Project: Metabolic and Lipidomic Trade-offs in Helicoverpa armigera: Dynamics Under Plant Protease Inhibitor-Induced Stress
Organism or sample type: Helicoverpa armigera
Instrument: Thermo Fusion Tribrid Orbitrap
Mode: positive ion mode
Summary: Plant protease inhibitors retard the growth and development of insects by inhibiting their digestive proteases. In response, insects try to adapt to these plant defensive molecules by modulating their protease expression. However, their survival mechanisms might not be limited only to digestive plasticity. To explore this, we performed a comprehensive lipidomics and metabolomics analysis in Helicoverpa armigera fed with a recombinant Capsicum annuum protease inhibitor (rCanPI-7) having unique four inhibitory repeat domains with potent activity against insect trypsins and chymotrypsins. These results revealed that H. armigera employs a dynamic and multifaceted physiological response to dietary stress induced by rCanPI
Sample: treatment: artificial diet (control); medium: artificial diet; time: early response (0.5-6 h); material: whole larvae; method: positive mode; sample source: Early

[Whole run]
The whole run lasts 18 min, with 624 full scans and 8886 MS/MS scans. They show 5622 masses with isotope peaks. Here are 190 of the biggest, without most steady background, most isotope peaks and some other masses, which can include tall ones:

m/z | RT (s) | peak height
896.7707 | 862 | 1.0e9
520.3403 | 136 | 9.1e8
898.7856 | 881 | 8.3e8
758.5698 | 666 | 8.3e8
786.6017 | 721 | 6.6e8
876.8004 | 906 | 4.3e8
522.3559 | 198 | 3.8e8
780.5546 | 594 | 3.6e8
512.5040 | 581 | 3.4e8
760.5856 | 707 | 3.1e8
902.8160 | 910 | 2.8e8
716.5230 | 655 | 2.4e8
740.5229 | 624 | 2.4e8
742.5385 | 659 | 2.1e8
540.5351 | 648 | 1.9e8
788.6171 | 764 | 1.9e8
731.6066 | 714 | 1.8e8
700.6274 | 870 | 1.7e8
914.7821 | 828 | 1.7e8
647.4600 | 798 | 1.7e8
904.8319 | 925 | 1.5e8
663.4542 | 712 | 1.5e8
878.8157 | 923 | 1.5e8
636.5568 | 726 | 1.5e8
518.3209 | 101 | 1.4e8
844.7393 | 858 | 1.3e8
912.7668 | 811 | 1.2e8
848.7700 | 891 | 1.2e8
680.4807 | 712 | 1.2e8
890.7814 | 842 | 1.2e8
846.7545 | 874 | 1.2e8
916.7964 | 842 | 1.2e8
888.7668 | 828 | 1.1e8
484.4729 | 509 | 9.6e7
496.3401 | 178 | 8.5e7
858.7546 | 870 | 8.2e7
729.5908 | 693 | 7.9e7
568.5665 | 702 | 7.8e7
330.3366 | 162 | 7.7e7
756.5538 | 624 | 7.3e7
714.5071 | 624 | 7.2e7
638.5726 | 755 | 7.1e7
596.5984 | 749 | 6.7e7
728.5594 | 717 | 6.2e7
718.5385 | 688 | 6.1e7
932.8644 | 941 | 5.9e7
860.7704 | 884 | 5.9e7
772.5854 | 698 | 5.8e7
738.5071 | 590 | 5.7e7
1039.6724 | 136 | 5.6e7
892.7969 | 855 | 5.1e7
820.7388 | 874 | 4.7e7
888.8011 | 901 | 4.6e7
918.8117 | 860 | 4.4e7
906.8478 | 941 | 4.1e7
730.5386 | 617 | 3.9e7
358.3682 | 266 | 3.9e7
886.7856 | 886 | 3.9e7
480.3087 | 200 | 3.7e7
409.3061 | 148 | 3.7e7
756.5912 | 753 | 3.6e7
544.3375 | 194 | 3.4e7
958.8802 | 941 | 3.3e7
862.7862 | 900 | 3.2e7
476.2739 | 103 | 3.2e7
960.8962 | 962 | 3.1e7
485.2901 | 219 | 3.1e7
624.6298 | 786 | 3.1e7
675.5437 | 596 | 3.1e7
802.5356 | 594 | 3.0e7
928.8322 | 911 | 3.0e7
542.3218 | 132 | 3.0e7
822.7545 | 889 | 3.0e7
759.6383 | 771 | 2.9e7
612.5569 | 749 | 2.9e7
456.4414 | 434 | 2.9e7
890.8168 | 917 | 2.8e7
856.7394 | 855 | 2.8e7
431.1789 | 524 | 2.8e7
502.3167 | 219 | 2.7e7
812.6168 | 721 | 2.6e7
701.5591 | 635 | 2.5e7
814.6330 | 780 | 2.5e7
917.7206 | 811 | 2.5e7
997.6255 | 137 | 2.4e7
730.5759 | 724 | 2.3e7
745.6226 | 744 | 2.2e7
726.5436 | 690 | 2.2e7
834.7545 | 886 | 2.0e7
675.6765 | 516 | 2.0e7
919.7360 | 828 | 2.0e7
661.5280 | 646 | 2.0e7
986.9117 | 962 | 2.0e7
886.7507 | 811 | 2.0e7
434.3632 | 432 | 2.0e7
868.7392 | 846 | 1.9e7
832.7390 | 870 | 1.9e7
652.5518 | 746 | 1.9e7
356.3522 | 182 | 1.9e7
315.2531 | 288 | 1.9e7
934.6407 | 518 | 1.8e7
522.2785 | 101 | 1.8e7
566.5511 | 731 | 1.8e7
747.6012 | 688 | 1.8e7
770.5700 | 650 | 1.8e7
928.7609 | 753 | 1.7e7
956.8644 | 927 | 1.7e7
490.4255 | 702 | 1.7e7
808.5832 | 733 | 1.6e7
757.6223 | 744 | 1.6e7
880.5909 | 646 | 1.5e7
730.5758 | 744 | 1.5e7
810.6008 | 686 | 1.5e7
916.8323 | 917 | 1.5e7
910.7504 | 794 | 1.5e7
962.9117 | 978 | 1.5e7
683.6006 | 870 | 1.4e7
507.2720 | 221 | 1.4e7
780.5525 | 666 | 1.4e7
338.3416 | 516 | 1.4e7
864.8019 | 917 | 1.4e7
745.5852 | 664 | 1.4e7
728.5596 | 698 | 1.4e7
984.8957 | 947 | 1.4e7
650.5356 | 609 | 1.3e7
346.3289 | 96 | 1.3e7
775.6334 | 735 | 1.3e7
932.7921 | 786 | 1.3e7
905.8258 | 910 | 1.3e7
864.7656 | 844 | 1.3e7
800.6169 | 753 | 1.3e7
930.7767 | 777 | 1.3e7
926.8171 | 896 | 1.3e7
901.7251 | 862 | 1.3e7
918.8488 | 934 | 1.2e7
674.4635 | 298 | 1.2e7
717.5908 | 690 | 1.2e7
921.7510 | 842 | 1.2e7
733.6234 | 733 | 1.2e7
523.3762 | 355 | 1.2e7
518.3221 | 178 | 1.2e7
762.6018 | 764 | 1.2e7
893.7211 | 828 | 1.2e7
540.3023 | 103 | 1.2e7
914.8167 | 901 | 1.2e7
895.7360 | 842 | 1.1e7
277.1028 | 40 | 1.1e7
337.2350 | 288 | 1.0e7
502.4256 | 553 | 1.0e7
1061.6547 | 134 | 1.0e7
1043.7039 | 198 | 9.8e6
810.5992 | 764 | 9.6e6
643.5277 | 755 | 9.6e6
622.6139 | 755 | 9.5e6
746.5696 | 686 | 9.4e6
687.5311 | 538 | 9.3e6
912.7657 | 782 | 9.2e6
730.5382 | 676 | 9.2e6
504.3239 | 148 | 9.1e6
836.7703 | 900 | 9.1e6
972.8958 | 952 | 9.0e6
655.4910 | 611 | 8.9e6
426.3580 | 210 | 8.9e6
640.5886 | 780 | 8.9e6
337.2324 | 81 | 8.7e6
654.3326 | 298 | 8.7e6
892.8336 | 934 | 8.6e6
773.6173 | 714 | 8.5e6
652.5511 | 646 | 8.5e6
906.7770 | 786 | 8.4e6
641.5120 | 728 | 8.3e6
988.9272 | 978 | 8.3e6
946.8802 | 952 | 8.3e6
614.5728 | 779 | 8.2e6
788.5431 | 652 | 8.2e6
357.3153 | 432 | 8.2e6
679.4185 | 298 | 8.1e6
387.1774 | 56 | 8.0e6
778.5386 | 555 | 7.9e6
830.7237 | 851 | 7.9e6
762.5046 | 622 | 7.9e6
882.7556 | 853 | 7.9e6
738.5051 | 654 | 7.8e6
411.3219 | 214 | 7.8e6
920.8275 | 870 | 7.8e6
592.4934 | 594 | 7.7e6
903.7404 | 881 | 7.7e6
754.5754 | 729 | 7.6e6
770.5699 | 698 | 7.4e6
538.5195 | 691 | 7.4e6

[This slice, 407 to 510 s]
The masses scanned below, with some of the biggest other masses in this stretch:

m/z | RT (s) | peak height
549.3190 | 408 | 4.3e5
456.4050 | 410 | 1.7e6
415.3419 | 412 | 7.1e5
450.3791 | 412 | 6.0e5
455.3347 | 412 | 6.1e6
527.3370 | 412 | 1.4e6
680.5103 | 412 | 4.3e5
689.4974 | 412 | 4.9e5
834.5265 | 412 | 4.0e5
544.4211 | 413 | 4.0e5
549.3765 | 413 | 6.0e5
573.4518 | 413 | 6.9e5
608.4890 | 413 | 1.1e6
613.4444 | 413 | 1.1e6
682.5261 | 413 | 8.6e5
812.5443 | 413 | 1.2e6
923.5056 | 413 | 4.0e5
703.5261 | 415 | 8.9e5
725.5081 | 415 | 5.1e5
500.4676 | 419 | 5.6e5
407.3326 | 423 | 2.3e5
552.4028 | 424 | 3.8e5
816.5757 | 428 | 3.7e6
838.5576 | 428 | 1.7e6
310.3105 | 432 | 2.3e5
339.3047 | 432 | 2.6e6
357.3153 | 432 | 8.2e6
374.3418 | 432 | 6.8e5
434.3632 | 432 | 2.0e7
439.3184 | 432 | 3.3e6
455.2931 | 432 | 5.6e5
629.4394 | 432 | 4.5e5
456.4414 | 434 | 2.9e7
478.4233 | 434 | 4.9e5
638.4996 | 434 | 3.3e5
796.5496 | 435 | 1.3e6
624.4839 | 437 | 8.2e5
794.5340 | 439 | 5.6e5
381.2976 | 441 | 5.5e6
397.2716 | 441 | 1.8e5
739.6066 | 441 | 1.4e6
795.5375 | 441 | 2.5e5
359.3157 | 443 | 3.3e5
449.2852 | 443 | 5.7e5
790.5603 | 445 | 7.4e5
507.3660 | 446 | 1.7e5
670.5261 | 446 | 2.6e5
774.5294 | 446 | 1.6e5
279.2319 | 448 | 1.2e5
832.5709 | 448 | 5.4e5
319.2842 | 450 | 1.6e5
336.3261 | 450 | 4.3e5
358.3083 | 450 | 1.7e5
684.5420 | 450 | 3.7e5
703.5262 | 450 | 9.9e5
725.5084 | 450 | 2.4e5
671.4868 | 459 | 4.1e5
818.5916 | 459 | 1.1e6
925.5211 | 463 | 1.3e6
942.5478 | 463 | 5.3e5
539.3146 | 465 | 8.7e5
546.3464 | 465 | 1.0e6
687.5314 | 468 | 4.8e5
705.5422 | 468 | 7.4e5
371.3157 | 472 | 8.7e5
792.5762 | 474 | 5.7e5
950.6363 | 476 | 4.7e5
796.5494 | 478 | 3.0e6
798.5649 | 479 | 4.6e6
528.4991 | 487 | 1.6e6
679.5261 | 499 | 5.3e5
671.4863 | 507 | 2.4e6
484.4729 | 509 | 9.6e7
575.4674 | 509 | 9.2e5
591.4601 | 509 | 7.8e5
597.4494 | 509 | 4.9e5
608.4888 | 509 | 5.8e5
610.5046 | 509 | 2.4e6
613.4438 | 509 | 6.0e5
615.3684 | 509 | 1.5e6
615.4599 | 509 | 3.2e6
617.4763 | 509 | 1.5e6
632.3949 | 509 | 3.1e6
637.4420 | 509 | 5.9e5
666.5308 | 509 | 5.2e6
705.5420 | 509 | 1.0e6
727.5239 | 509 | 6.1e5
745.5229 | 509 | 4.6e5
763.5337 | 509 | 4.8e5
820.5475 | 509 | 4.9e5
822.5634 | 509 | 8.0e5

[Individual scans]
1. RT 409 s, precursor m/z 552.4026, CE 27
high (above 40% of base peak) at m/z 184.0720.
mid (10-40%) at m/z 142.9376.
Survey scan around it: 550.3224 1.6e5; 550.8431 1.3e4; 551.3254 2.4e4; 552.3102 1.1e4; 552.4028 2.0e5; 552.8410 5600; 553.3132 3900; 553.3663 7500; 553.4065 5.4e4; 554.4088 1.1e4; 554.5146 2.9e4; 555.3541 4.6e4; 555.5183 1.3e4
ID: Probably LPC 20:0 or its isomer PC O-20:0, C28H58NO7P, as [M+H]+.
Assigned peaks:
m/z 184.0720 C5H15NO4P+

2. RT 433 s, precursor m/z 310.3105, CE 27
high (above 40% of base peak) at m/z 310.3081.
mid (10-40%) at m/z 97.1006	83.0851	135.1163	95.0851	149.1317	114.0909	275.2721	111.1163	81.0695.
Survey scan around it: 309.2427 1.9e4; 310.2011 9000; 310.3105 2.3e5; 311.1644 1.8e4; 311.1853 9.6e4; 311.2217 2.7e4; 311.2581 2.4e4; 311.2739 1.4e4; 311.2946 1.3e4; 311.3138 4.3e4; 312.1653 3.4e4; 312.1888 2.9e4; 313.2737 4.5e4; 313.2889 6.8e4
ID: C20H40NO+; most likely C20H39NO as [M+H]+. No structure assigned.
Assigned peaks:
m/z 81.0695 C6H9+
m/z 83.0851 C6H11+
m/z 95.0851 C7H11+
m/z 97.1006 C7H13+
m/z 111.1163 C8H15+
m/z 114.0909 C6H12NO+
m/z 135.1163 C10H15+
m/z 149.1317 C11H17+
m/z 275.2721 C20H35+ (loss of H2O + NH3)
m/z 310.3081 C20H40NO+ precursor

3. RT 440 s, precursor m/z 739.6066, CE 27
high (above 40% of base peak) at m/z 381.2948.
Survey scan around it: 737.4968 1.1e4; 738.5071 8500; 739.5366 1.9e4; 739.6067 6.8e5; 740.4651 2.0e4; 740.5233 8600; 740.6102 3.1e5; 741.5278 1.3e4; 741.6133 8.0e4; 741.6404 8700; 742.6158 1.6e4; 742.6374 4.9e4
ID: Tentative composition C42H84NaO8+. This scan alone may not settle the call.
Assigned peaks:
m/z 381.2948 C21H42NaO4+

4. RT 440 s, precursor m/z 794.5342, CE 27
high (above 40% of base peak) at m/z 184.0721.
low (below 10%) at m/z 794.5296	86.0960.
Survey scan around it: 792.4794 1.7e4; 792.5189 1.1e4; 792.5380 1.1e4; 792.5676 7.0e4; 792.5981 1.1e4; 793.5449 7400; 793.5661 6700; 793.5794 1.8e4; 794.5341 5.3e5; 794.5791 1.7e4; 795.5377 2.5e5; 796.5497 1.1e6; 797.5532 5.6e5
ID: Probably PC 36:6;O, C44H76NO9P, as [M+H]+.
Assigned peaks:
m/z 184.0721 C5H15NO4P+
m/z 794.5296 C44H77NO9P+ precursor

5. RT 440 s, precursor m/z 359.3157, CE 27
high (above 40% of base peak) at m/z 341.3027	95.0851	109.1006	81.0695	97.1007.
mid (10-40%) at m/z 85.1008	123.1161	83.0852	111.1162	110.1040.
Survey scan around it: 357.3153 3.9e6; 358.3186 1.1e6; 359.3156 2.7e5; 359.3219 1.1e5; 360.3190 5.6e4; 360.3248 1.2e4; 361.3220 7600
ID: [M+H]+ of C21H42O4. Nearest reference: MG 18:0; the fit is partial. Class: monoacylglycerol.
Assigned peaks:
m/z 81.0695 C6H9+
m/z 83.0852 C6H11+
m/z 85.1008 C6H13+
m/z 95.0851 C7H11+
m/z 97.1007 C7H13+
m/z 109.1006 C8H13+
m/z 111.1162 C8H15+
m/z 123.1161 C9H15+
m/z 341.3027 C21H41O3+ (loss of H2O)

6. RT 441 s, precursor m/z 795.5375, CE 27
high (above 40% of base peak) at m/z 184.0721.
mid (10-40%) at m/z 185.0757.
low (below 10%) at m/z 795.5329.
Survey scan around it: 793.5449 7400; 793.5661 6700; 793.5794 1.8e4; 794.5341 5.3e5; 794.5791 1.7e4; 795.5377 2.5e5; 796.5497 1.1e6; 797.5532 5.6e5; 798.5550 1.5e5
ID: Probably PC 36:6;O, C44H76NO9P, as [M+H]+. What was isolated is the M+1 isotope of that ion.

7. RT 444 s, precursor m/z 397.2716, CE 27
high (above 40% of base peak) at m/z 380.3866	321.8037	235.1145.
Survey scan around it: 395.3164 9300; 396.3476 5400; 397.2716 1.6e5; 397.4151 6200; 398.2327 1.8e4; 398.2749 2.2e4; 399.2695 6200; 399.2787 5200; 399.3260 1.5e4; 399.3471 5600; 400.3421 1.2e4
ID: Comes out with scan 5, and together they fit one molecule, C21H42O4, as [M+H]+ there and [M+K]+ here. So this ion is probably C21H42KO4+.

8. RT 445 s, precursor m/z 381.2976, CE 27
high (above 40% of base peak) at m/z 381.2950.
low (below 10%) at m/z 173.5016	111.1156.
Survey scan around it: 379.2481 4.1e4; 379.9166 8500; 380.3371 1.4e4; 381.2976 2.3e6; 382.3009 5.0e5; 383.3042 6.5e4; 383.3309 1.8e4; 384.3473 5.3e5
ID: Appears at about the same time as scan 5, and the two masses fit one molecule, C21H42O4, as [M+H]+ there and [M+Na]+ here. The ion is then C21H42NaO4+.

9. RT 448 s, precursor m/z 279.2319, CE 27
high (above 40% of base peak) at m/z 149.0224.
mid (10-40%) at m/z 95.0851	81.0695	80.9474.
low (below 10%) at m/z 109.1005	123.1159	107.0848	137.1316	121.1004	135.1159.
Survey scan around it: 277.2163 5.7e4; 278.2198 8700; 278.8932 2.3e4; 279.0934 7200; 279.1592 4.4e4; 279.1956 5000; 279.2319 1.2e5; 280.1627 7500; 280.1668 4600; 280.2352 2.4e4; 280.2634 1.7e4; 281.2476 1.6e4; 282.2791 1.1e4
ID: Composition C18H31O2+; not identified further. Some main peaks are unassigned, so the spectrum may be mixed.

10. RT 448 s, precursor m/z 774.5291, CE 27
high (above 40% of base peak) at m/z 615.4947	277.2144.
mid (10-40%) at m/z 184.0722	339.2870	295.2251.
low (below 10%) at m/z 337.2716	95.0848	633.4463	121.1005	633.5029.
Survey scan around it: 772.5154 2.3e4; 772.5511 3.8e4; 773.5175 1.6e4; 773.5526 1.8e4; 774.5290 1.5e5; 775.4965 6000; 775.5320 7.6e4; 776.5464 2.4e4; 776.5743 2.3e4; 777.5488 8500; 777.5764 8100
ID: Tentative composition C41H77NO10P+.
Assigned peaks:
m/z 95.0848 C7H11+
m/z 121.1005 C9H13+
m/z 184.0722 C5H15NO4P+
m/z 277.2144 C18H29O2+
m/z 295.2251 C18H31O3+
m/z 337.2716 C21H37O3+
m/z 339.2870 C21H39O3+
m/z 615.4947 C39H67O5+
m/z 633.4463 C34H66O8P+
m/z 633.5029 C39H69O6+

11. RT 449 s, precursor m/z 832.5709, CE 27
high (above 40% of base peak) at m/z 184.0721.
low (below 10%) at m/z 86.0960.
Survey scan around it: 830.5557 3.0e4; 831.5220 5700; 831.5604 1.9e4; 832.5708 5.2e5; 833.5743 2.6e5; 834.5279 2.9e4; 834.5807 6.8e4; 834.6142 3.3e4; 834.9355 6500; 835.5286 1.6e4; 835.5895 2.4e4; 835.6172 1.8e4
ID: Tentative composition C44H83NO11P+. Likely class: Glycerophospholipids.
Assigned peaks:
m/z 184.0721 C5H15NO4P+

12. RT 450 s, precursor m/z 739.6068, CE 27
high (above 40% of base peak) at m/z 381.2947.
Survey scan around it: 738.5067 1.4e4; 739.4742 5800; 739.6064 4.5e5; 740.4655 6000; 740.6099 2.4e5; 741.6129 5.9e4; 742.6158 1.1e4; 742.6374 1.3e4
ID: Elutes with scan 5, and together they fit one molecule, C21H42O4, as [M+H]+ there and [2M+Na]+ here. That would make the ion C42H84NaO8+.
Assigned peaks:
m/z 381.2947 C21H42NaO4+

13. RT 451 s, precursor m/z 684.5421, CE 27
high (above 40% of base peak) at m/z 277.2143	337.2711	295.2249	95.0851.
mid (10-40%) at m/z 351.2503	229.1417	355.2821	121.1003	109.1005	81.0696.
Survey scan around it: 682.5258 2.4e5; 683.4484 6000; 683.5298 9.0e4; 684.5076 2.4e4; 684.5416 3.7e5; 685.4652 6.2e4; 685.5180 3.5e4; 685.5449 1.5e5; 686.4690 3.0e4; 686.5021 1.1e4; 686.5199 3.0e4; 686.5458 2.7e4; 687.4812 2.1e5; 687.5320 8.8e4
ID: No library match. Ranked ion formulas (unconfirmed): C39H74NO8+ 0.81. If C39H74NO8+: assigned ions: 355.2821 C21H39O4+, 351.2503 C21H35O4+, 337.2711 C21H37O3+, 295.2249 C18H31O3+, 277.2143 C18H29O2+, 229.1417 C12H21O4+, 121.1003 C9H13+, 109.1005 C8H13+, 95.0851 C7H11+, 81.0696 C6H9+.

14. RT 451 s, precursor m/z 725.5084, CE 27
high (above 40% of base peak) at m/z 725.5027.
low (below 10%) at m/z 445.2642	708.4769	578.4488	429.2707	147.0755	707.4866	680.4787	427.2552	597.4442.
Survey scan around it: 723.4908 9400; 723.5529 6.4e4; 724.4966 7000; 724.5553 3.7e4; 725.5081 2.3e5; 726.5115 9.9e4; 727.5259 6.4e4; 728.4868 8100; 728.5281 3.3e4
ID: C41H70N2NaO7+; most likely C41H70N2O7 as [M+Na]+. No structure assigned.
Assigned peaks:
m/z 147.0755 C5H11N2O3+
m/z 445.2642 C23H38N2NaO5+
m/z 708.4769 C41H67NNaO7+ (loss of NH3)
m/z 725.5027 C41H70N2NaO7+ precursor

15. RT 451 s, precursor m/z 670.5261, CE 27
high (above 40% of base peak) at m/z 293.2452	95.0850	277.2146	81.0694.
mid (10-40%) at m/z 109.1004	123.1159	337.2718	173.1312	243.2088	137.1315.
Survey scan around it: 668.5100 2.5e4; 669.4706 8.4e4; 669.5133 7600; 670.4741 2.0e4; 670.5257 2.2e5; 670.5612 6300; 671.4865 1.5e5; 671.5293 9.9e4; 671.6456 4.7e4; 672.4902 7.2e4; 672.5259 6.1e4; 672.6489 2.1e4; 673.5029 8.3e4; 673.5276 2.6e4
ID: C38H72NO8+; most likely C38H68O8 as [M+NH4]+. No structure assigned.
Assigned peaks:
m/z 81.0694 C6H9+
m/z 95.0850 C7H11+
m/z 109.1004 C8H13+
m/z 123.1159 C9H15+
m/z 137.1315 C10H17+
m/z 173.1312 C13H17+
m/z 243.2088 C18H27+
m/z 277.2146 C18H29O2+
m/z 293.2452 C19H33O2+
m/z 337.2718 C21H37O3+

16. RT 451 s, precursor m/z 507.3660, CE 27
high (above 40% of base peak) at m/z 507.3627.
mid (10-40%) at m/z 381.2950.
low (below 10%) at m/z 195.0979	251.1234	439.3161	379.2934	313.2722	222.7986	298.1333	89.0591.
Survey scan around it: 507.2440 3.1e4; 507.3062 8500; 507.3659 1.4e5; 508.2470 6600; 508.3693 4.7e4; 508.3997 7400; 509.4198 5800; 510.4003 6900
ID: Tentative composition C28H52NaO6+.
Assigned peaks:
m/z 195.0979 C9H16NaO3+
m/z 251.1234 C12H20NaO4+
m/z 313.2722 C19H37O3+
m/z 381.2950 C21H42NaO4+
m/z 507.3627 C28H52NaO6+ precursor

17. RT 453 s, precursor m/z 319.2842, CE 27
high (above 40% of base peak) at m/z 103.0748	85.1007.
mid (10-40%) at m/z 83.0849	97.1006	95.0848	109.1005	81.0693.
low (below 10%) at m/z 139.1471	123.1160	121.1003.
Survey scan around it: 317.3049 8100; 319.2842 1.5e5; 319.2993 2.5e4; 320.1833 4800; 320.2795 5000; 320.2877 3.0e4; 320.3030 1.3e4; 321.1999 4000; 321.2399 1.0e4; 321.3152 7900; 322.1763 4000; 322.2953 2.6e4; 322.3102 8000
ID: C18H39O4+; most likely C18H38O4 as [M+H]+. No structure assigned. Likely class: Organooxygen compounds.
Possible structures for C18H38O4 [M+H]+ (probability):
0.11 1-[2-[2-(2-methoxyethoxy)ethoxy]ethoxy]undecane, CCCCCCCCCCCOCCOCCOCCOC
0.89 not listed
Assigned peaks:
m/z 81.0693 C6H9+
m/z 83.0849 C6H11+
m/z 85.1007 C6H13+
m/z 95.0848 C7H11+
m/z 97.1006 C7H13+
m/z 103.0748 C5H11O2+
m/z 109.1005 C8H13+
m/z 121.1003 C9H13+
m/z 123.1160 C9H15+
m/z 139.1471 C10H19+

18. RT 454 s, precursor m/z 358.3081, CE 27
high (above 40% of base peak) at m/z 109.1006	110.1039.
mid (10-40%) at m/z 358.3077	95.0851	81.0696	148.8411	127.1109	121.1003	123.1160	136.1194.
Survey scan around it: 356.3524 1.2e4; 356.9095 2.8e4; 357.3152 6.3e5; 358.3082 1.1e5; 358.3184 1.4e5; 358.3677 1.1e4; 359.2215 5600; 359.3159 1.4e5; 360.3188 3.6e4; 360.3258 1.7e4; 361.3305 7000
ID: Probably FA 22:2 amide, C22H41NO, as [M+Na]+. This ion alone may not settle the call. The spectrum may be mixed.
Assigned peaks:
m/z 81.0696 C6H9+
m/z 95.0851 C7H11+
m/z 109.1006 C8H13+
m/z 121.1003 C9H13+
m/z 123.1160 C9H15+
m/z 127.1109 C8H15O+
m/z 358.3077 C22H41NNaO+ precursor

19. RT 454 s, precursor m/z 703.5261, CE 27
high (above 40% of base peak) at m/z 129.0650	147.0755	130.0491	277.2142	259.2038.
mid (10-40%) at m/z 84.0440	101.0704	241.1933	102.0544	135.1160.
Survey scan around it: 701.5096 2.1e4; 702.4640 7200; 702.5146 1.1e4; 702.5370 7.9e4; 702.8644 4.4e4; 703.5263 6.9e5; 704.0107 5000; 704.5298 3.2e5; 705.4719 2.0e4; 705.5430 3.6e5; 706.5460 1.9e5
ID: Comes out with scan 14, and together they fit one molecule, C41H70N2O7, as [M+Na]+ there and [M+H]+ here. That would make the ion C41H71N2O7+.
Assigned peaks:
m/z 84.0440 C4H6NO+
m/z 101.0704 C4H9N2O+
m/z 102.0544 C4H8NO2+
m/z 129.0650 C5H9N2O2+
m/z 130.0491 C5H8NO3+
m/z 135.1160 C10H15+
m/z 147.0755 C5H11N2O3+
m/z 241.1933 C18H25+
m/z 259.2038 C18H27O+
m/z 277.2142 C18H29O2+

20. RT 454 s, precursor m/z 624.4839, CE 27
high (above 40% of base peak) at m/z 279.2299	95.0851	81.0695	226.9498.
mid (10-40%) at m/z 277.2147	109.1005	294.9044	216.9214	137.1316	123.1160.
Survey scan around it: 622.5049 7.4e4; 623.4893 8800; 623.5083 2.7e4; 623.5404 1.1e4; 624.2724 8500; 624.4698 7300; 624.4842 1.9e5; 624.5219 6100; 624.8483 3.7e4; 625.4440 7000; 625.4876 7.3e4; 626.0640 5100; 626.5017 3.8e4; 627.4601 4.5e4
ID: Tentative composition C36H66NO7+.
Possible structures for C36H62O7 [M+NH4]+ (probability):
0.12 CCCCCC1OC1CC=CCCCCCCCC(=O)OOOC(=O)CCCCCCCC=CCC1OC1CCCCC (in silico)
0.88 not listed
Assigned peaks:
m/z 81.0695 C6H9+
m/z 95.0851 C7H11+
m/z 109.1005 C8H13+
m/z 123.1160 C9H15+
m/z 137.1316 C10H17+
m/z 277.2147 C18H29O2+
m/z 279.2299 C18H31O2+

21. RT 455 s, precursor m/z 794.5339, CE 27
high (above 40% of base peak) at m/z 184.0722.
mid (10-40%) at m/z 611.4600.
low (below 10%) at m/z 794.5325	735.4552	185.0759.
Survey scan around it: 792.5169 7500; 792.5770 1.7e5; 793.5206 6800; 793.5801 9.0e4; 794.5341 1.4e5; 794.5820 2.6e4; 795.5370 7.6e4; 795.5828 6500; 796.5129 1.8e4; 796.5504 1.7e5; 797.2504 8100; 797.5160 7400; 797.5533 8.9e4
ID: Probably PC 36:6;O, C44H76NO9P, as [M+H]+.
Assigned peaks:
m/z 184.0722 C5H15NO4P+
m/z 611.4600 C32H68O8P+
m/z 794.5325 C44H77NO9P+ precursor

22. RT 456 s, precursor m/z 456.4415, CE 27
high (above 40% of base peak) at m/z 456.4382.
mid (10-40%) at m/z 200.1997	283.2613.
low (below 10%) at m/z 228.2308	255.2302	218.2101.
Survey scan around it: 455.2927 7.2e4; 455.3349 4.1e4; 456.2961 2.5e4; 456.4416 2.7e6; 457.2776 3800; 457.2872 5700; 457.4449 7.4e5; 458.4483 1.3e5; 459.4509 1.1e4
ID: Formula only (level 4): C28H57NO3, [M+H]+.
Assigned peaks:
m/z 200.1997 C12H26NO+
m/z 218.2101 C12H28NO2+
m/z 228.2308 C14H30NO+
m/z 255.2302 C16H31O2+
m/z 283.2613 C18H35O2+
m/z 456.4382 C28H58NO3+ precursor

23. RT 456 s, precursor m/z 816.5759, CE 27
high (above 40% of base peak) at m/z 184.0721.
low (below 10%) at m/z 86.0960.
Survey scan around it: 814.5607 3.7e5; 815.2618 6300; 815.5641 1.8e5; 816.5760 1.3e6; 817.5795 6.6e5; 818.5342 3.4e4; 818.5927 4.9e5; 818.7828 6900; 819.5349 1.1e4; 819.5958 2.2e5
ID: Tentative composition C44H83NO10P+. Likely class: Glycerophospholipids.
Assigned peaks:
m/z 184.0721 C5H15NO4P+

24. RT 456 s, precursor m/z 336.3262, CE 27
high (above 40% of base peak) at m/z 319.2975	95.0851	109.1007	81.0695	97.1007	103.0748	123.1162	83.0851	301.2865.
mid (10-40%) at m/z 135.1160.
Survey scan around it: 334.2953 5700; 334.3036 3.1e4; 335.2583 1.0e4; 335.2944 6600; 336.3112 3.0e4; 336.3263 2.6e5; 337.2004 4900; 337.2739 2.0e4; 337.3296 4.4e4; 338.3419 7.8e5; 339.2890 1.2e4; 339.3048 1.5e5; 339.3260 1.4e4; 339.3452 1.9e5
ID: Comes out with scan 18, and the two masses fit one molecule, C22H41NO, as [M+Na]+ there and [M+H]+ here. So this ion is probably C22H42NO+.
Assigned peaks:
m/z 81.0695 C6H9+
m/z 83.0851 C6H11+
m/z 95.0851 C7H11+
m/z 97.1007 C7H13+
m/z 109.1007 C8H13+
m/z 123.1162 C9H15+
m/z 135.1160 C10H15+
m/z 301.2865 C22H37+ (loss of H2O + NH3)
m/z 319.2975 C22H39O+ (loss of NH3)

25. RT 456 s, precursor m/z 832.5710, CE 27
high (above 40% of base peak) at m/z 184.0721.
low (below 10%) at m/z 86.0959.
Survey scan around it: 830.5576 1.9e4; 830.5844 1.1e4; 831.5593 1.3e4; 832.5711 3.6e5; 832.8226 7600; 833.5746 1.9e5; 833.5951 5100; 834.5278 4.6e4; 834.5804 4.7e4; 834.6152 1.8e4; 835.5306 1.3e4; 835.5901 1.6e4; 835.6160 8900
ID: Tentative composition C44H83NO11P+. Likely class: Glycerophospholipids.
Assigned peaks:
m/z 184.0721 C5H15NO4P+

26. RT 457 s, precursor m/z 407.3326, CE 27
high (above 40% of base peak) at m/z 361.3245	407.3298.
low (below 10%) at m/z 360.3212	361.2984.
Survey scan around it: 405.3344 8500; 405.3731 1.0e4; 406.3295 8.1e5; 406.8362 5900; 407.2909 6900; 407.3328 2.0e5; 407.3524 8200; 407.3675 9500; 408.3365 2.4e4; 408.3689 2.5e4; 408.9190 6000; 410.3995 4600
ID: Composition C23H45NNaO3+; not identified further. What was isolated is the M+1 isotope of that ion.

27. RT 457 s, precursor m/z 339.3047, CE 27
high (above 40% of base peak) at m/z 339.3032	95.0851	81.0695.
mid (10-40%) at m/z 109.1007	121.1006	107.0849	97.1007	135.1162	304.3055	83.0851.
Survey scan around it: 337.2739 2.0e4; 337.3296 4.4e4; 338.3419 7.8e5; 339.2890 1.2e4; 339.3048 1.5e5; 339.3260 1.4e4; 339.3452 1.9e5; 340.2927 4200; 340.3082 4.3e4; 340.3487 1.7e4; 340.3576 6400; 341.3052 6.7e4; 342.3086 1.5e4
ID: Tentative composition C25H39+. The spectrum may be mixed.
Possible structures for C25H42O2 [M+H-2H2O]+ (probability):
0.11 CC(=CCCC(C)C1CCC2(C)CC3(O)C(C)CCC3C(C)=CCC12)CO
0.04 CC(=CCCC(C)C1(O)CCC(C)=CCC=C(C)CCC=C(C)CC1)CO
0.85 not listed
Assigned peaks:
m/z 81.0695 C6H9+
m/z 83.0851 C6H11+
m/z 95.0851 C7H11+
m/z 97.1007 C7H13+
m/z 107.0849 C8H11+
m/z 109.1007 C8H13+
m/z 121.1006 C9H13+
m/z 135.1162 C10H15+
m/z 339.3032 C25H39+ precursor

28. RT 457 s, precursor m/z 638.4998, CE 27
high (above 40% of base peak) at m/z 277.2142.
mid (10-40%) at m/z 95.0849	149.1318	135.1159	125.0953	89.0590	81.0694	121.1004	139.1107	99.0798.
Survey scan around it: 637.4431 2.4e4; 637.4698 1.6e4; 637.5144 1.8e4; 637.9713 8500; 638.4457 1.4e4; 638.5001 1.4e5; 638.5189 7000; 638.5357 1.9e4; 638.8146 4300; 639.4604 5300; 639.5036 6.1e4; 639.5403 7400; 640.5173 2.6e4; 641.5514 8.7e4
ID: Tentative composition C37H68NO7+.
Assigned peaks:
m/z 81.0694 C6H9+
m/z 95.0849 C7H11+
m/z 99.0798 C6H11O+
m/z 121.1004 C9H13+
m/z 125.0953 C8H13O+
m/z 135.1159 C10H15+
m/z 139.1107 C9H15O+
m/z 149.1318 C11H17+
m/z 277.2142 C18H29O2+

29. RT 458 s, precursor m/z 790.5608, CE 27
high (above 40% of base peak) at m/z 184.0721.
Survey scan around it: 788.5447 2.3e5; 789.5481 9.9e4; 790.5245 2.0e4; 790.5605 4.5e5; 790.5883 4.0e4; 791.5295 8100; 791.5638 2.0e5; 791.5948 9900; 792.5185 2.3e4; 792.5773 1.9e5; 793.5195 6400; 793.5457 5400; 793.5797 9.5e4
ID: C42H81NO10P+; most likely C42H80NO10P as [M+H]+. No structure assigned. Likely class: Glycerophospholipids.
Assigned peaks:
m/z 184.0721 C5H15NO4P+

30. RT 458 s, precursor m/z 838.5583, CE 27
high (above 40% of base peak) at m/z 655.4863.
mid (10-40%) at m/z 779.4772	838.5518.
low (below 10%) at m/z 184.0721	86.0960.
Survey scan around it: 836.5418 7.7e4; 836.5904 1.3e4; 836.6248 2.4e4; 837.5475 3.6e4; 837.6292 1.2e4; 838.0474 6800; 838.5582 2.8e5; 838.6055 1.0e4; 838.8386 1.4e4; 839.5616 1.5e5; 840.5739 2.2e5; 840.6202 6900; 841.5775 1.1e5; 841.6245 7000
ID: Probably PC 36:3;O2, C44H82NO10P, as [M+Na]+. This ion alone may not settle the call.
Assigned peaks:
m/z 86.0960 C5H12N+
m/z 779.4772 C41H73NaO10P+ (loss of C3H9N)
m/z 838.5518 C44H82NNaO10P+ precursor

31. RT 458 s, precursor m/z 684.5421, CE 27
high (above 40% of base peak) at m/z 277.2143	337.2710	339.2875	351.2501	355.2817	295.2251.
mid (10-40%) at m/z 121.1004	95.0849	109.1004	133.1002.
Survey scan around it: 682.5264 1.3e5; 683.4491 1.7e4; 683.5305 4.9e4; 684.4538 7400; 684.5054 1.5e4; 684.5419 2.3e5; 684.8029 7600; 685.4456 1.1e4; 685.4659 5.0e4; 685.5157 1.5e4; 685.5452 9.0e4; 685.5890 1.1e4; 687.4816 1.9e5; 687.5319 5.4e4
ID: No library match. Ranked ion formulas (unconfirmed): C39H74NO8+ 0.80. If C39H74NO8+: peaks explained: 355.2817 C21H39O4+, 351.2501 C21H35O4+, 339.2875 C21H39O3+, 337.2710 C21H37O3+, 295.2251 C18H31O3+, 277.2143 C18H29O2+, 133.1002 C10H13+, 121.1004 C9H13+, 109.1004 C8H13+, 95.0849 C7H11+.

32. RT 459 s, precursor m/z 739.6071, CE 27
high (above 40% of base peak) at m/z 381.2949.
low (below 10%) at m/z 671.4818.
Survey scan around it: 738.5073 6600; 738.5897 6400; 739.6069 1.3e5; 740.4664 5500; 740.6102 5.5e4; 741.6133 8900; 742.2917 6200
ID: This mass peaks at the same time as that of scan 5, and together they fit one molecule, C21H42O4, as [M+H]+ there and [2M+Na]+ here. The ion is then C42H84NaO8+.
Assigned peaks:
m/z 381.2949 C21H42NaO4+

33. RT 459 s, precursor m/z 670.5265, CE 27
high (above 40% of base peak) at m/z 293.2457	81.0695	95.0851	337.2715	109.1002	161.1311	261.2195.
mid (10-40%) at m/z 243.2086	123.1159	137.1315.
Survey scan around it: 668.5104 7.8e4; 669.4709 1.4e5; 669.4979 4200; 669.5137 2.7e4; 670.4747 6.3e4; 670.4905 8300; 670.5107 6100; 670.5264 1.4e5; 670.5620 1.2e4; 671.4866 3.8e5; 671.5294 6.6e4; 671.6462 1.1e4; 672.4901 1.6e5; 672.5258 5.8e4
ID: Tentative composition C38H72NO8+.
Assigned peaks:
m/z 81.0695 C6H9+
m/z 95.0851 C7H11+
m/z 109.1002 C8H13+
m/z 123.1159 C9H15+
m/z 137.1315 C10H17+
m/z 161.1311 C12H17+
m/z 243.2086 C18H27+
m/z 261.2195 C18H29O+
m/z 293.2457 C19H33O2+
m/z 337.2715 C21H37O3+

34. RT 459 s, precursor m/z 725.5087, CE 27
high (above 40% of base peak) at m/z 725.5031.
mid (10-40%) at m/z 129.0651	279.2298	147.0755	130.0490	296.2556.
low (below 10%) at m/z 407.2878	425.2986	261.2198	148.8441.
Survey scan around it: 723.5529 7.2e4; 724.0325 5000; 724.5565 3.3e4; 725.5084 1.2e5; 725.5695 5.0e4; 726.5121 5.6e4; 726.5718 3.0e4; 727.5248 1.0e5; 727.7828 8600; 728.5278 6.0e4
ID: C41H70N2NaO7+; most likely C41H70N2O7 as [M+Na]+. No structure assigned. This scan alone may not settle the call.
Assigned peaks:
m/z 129.0651 C5H9N2O2+
m/z 130.0490 C5H8NO3+
m/z 147.0755 C5H11N2O3+
m/z 261.2198 C18H29O+
m/z 279.2298 C18H31O2+
m/z 296.2556 C18H34NO2+
m/z 407.2878 C23H39N2O4+
m/z 725.5031 C41H70N2NaO7+ precursor

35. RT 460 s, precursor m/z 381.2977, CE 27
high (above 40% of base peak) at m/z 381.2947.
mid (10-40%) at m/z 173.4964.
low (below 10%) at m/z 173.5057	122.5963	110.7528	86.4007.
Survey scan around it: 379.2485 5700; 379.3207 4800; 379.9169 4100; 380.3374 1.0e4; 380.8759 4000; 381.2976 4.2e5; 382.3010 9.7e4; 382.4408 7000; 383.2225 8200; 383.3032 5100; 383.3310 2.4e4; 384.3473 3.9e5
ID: This mass peaks at the same time as that of scan 5, and together they fit one molecule, C21H42O4, as [M+H]+ there and [M+Na]+ here. The ion is then C21H42NaO4+.

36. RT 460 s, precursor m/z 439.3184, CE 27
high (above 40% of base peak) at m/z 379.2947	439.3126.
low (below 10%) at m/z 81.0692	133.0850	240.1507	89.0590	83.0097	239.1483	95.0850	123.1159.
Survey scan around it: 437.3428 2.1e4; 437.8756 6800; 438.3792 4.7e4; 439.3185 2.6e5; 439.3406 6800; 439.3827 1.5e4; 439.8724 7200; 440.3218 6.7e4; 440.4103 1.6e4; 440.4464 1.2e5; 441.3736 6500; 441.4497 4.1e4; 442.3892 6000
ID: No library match. Ranked ion formulas (unconfirmed): C22H48O6P+ 0.78; C27H44NaO3+ 0.08; C24H43N2O5+ 0.08. If right, neutral C22H47O6P, [M+H]+. If C22H48O6P+: fragments: 379.2947 C20H44O4P+, 123.1159 C9H15+, 95.0850 C7H11+, 81.0692 C6H9+. Neutral losses: C2H4O2 to 379.2947.

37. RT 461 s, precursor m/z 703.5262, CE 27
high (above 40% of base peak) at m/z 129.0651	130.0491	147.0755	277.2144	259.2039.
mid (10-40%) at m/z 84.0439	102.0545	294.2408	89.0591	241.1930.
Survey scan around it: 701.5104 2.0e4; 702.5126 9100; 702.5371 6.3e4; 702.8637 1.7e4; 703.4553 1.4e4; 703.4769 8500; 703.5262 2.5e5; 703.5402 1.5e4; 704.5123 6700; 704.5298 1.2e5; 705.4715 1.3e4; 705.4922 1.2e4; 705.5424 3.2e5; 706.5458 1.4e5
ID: Comes out with scan 14, and the two masses fit one molecule, C41H70N2O7, as [M+Na]+ there and [M+H]+ here. So this ion is probably C41H71N2O7+.
Assigned peaks:
m/z 84.0439 C4H6NO+
m/z 102.0545 C4H8NO2+
m/z 129.0651 C5H9N2O2+
m/z 130.0491 C5H8NO3+
m/z 147.0755 C5H11N2O3+
m/z 241.1930 C18H25+
m/z 259.2039 C18H27O+
m/z 277.2144 C18H29O2+
m/z 294.2408 C18H32NO2+

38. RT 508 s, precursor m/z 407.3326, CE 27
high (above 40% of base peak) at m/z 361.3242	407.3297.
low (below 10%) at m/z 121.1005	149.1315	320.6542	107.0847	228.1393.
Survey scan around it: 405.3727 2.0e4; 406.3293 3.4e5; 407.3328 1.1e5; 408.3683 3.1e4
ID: Composition C23H45NNaO3+; not identified further. What was isolated is the M+1 isotope of that ion.

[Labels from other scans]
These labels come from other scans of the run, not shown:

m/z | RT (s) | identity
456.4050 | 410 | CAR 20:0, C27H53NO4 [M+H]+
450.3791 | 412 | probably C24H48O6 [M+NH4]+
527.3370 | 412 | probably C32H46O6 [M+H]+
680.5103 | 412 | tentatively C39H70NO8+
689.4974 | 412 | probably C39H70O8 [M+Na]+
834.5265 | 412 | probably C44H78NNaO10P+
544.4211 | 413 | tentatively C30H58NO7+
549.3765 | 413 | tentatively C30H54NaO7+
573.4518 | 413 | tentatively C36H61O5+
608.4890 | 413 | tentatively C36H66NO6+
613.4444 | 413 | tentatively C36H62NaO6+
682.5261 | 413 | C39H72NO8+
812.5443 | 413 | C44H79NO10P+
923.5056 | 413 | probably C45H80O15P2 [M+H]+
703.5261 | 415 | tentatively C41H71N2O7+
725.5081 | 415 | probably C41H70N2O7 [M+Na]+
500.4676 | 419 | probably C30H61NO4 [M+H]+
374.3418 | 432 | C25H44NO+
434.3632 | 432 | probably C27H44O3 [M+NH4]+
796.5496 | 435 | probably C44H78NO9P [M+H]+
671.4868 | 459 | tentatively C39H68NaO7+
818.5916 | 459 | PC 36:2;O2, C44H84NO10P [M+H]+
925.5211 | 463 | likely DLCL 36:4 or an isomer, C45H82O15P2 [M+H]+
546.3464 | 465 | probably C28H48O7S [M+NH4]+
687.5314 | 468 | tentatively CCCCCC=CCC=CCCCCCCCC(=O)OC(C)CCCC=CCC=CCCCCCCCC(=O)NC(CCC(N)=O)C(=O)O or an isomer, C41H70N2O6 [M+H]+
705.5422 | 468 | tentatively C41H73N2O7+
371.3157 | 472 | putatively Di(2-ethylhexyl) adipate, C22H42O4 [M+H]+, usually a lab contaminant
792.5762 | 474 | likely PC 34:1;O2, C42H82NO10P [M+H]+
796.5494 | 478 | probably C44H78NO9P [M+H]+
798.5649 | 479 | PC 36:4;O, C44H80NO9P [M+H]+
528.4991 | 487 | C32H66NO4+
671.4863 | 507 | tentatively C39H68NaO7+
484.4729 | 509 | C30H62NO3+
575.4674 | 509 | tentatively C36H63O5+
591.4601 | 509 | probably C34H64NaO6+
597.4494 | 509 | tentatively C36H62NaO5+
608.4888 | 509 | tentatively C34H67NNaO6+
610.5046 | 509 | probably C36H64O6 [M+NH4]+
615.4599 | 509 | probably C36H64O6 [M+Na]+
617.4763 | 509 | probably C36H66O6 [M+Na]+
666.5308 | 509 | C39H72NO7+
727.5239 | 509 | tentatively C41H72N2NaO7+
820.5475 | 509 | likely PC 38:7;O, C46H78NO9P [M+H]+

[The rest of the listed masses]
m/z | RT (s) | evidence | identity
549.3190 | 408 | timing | probably [M+Na]+ of the molecule that gives 527.3370 (C32H46O6)
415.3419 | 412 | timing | probably [M+H-H2O]+ of the molecule that gives 450.3791 (C24H48O6)
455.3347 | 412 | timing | probably [M+Na]+ of the molecule that gives 450.3791 (C24H48O6)
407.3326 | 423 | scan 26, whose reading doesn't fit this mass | unassigned
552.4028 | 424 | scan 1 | likely LPC 20:0 or its isomer PC O-20:0, C28H58NO7P [M+H]+, often an added standard
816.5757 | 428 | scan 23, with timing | probably [M+H]+ of the molecule that gives 838.5576 (likely PC 36:3;O2)
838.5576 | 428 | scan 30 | likely PC 36:3;O2, C44H82NO10P [M+Na]+
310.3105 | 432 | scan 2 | probably C20H39NO [M+H]+
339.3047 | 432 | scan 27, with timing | probably [M+H-H2O]+ of the molecule that gives 374.3418 (C25H40O)
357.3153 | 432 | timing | probably [M+H]+ of the molecule that gives 374.3418 (C25H40O)
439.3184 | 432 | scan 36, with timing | probably [M+Na]+ of the molecule that gives 434.3632 (C27H44O3)
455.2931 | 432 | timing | probably [M+K]+ of the molecule that gives 434.3632 (C27H44O3)
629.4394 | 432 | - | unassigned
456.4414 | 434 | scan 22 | probably C28H57NO3 [M+H]+
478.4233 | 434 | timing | probably [M+Na]+ of the molecule that gives 456.4414 (C28H57NO3)
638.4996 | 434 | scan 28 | tentatively C37H68NO7+
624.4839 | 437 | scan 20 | tentatively C36H66NO7+
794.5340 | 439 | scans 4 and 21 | likely PC 36:6;O, C44H76NO9P [M+H]+
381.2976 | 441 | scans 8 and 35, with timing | probably [M+Na]+ of the molecule that gives 359.3157 (tentatively MG 18:0 or an isomer)
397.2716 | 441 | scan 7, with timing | probably [M+K]+ of the molecule that gives 359.3157 (tentatively MG 18:0 or an isomer)
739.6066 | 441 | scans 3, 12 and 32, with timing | probably [2M+Na]+ of the molecule that gives 359.3157 (tentatively MG 18:0 or an isomer)
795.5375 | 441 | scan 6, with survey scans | probably an isotope peak of 794.5340
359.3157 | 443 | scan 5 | tentatively MG 18:0 or an isomer, C21H42O4 [M+H]+
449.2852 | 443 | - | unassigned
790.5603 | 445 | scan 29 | probably C42H80NO10P [M+H]+
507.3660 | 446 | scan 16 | tentatively C28H52NaO6+
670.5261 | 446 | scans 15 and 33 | probably C38H68O8 [M+NH4]+
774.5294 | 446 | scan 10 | tentatively C41H77NO10P+
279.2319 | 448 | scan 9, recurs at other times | probably C18H31O2+ (the spectrum may be mixed) (perhaps background, or a peak's tail)
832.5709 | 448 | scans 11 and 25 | tentatively C44H83NO11P+
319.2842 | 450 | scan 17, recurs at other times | probably C18H38O4 [M+H]+ (perhaps background, or a peak's tail)
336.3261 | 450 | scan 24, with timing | probably [M+H]+ of the molecule that gives 358.3083 (likely FA 22:2 amide), usually a lab contaminant
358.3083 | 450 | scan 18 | likely FA 22:2 amide, C22H41NO [M+Na]+ (the spectrum may be mixed), usually a lab contaminant
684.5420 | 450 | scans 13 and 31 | unassigned
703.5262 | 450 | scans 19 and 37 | probably C41H70N2O7 [M+H]+
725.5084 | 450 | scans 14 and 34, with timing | probably [M+Na]+ of the molecule that gives 703.5262 (C41H70N2O7)
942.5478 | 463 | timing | probably [M+NH4]+ of the molecule that gives 925.5211 (likely DLCL 36:4 or an isomer)
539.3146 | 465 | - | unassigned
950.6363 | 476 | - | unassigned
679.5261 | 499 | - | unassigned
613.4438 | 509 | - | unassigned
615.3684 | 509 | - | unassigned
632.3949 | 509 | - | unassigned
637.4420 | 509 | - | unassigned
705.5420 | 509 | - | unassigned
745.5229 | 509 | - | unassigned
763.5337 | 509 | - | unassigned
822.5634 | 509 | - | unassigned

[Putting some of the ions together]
- At 412 s, 2 masses probably come from one molecule, C32H46O6: 527.3370 [M+H]+ and 549.3190 [M+Na]+.
- At 412 s, 3 masses probably come from one molecule, C24H48O6: 450.3791 [M+NH4]+, 455.3347 [M+Na]+ and 415.3419 [M+H-H2O]+.
- At 428 s, 2 masses probably come from one molecule, likely PC 36:3;O2 (C44H82NO10P): 838.5576 [M+Na]+ and 816.5757 [M+H]+.
- At 432 s, 3 masses probably come from one molecule, C27H44O3: 434.3632 [M+NH4]+, 439.3184 [M+Na]+ and 455.2931 [M+K]+.
- At 432 s, 3 masses probably come from one molecule, C25H40O: 374.3418 [M+NH4]+, 357.3153 [M+H]+ and 339.3047 [M+H-H2O]+.
- At 434 s, 2 masses probably come from one molecule, C28H57NO3: 456.4414 [M+H]+ and 478.4233 [M+Na]+.
- At 443 s, 4 masses probably come from one molecule, tentatively MG 18:0 or an isomer (C21H42O4): 359.3157 [M+H]+, 381.2976 [M+Na]+, 397.2716 [M+K]+ and 739.6066 [2M+Na]+.
- At 450 s, 2 masses probably come from one molecule, likely FA 22:2 amide (C22H41NO), usually a lab contaminant: 358.3083 [M+Na]+ and 336.3261 [M+H]+.
- At 450 s, 2 masses probably come from one molecule, C41H70N2O7: 703.5262 [M+H]+ and 725.5084 [M+Na]+.
- At 463 s, 2 masses probably come from one molecule, likely DLCL 36:4 or an isomer (C45H82O15P2): 925.5211 [M+H]+ and 942.5478 [M+NH4]+.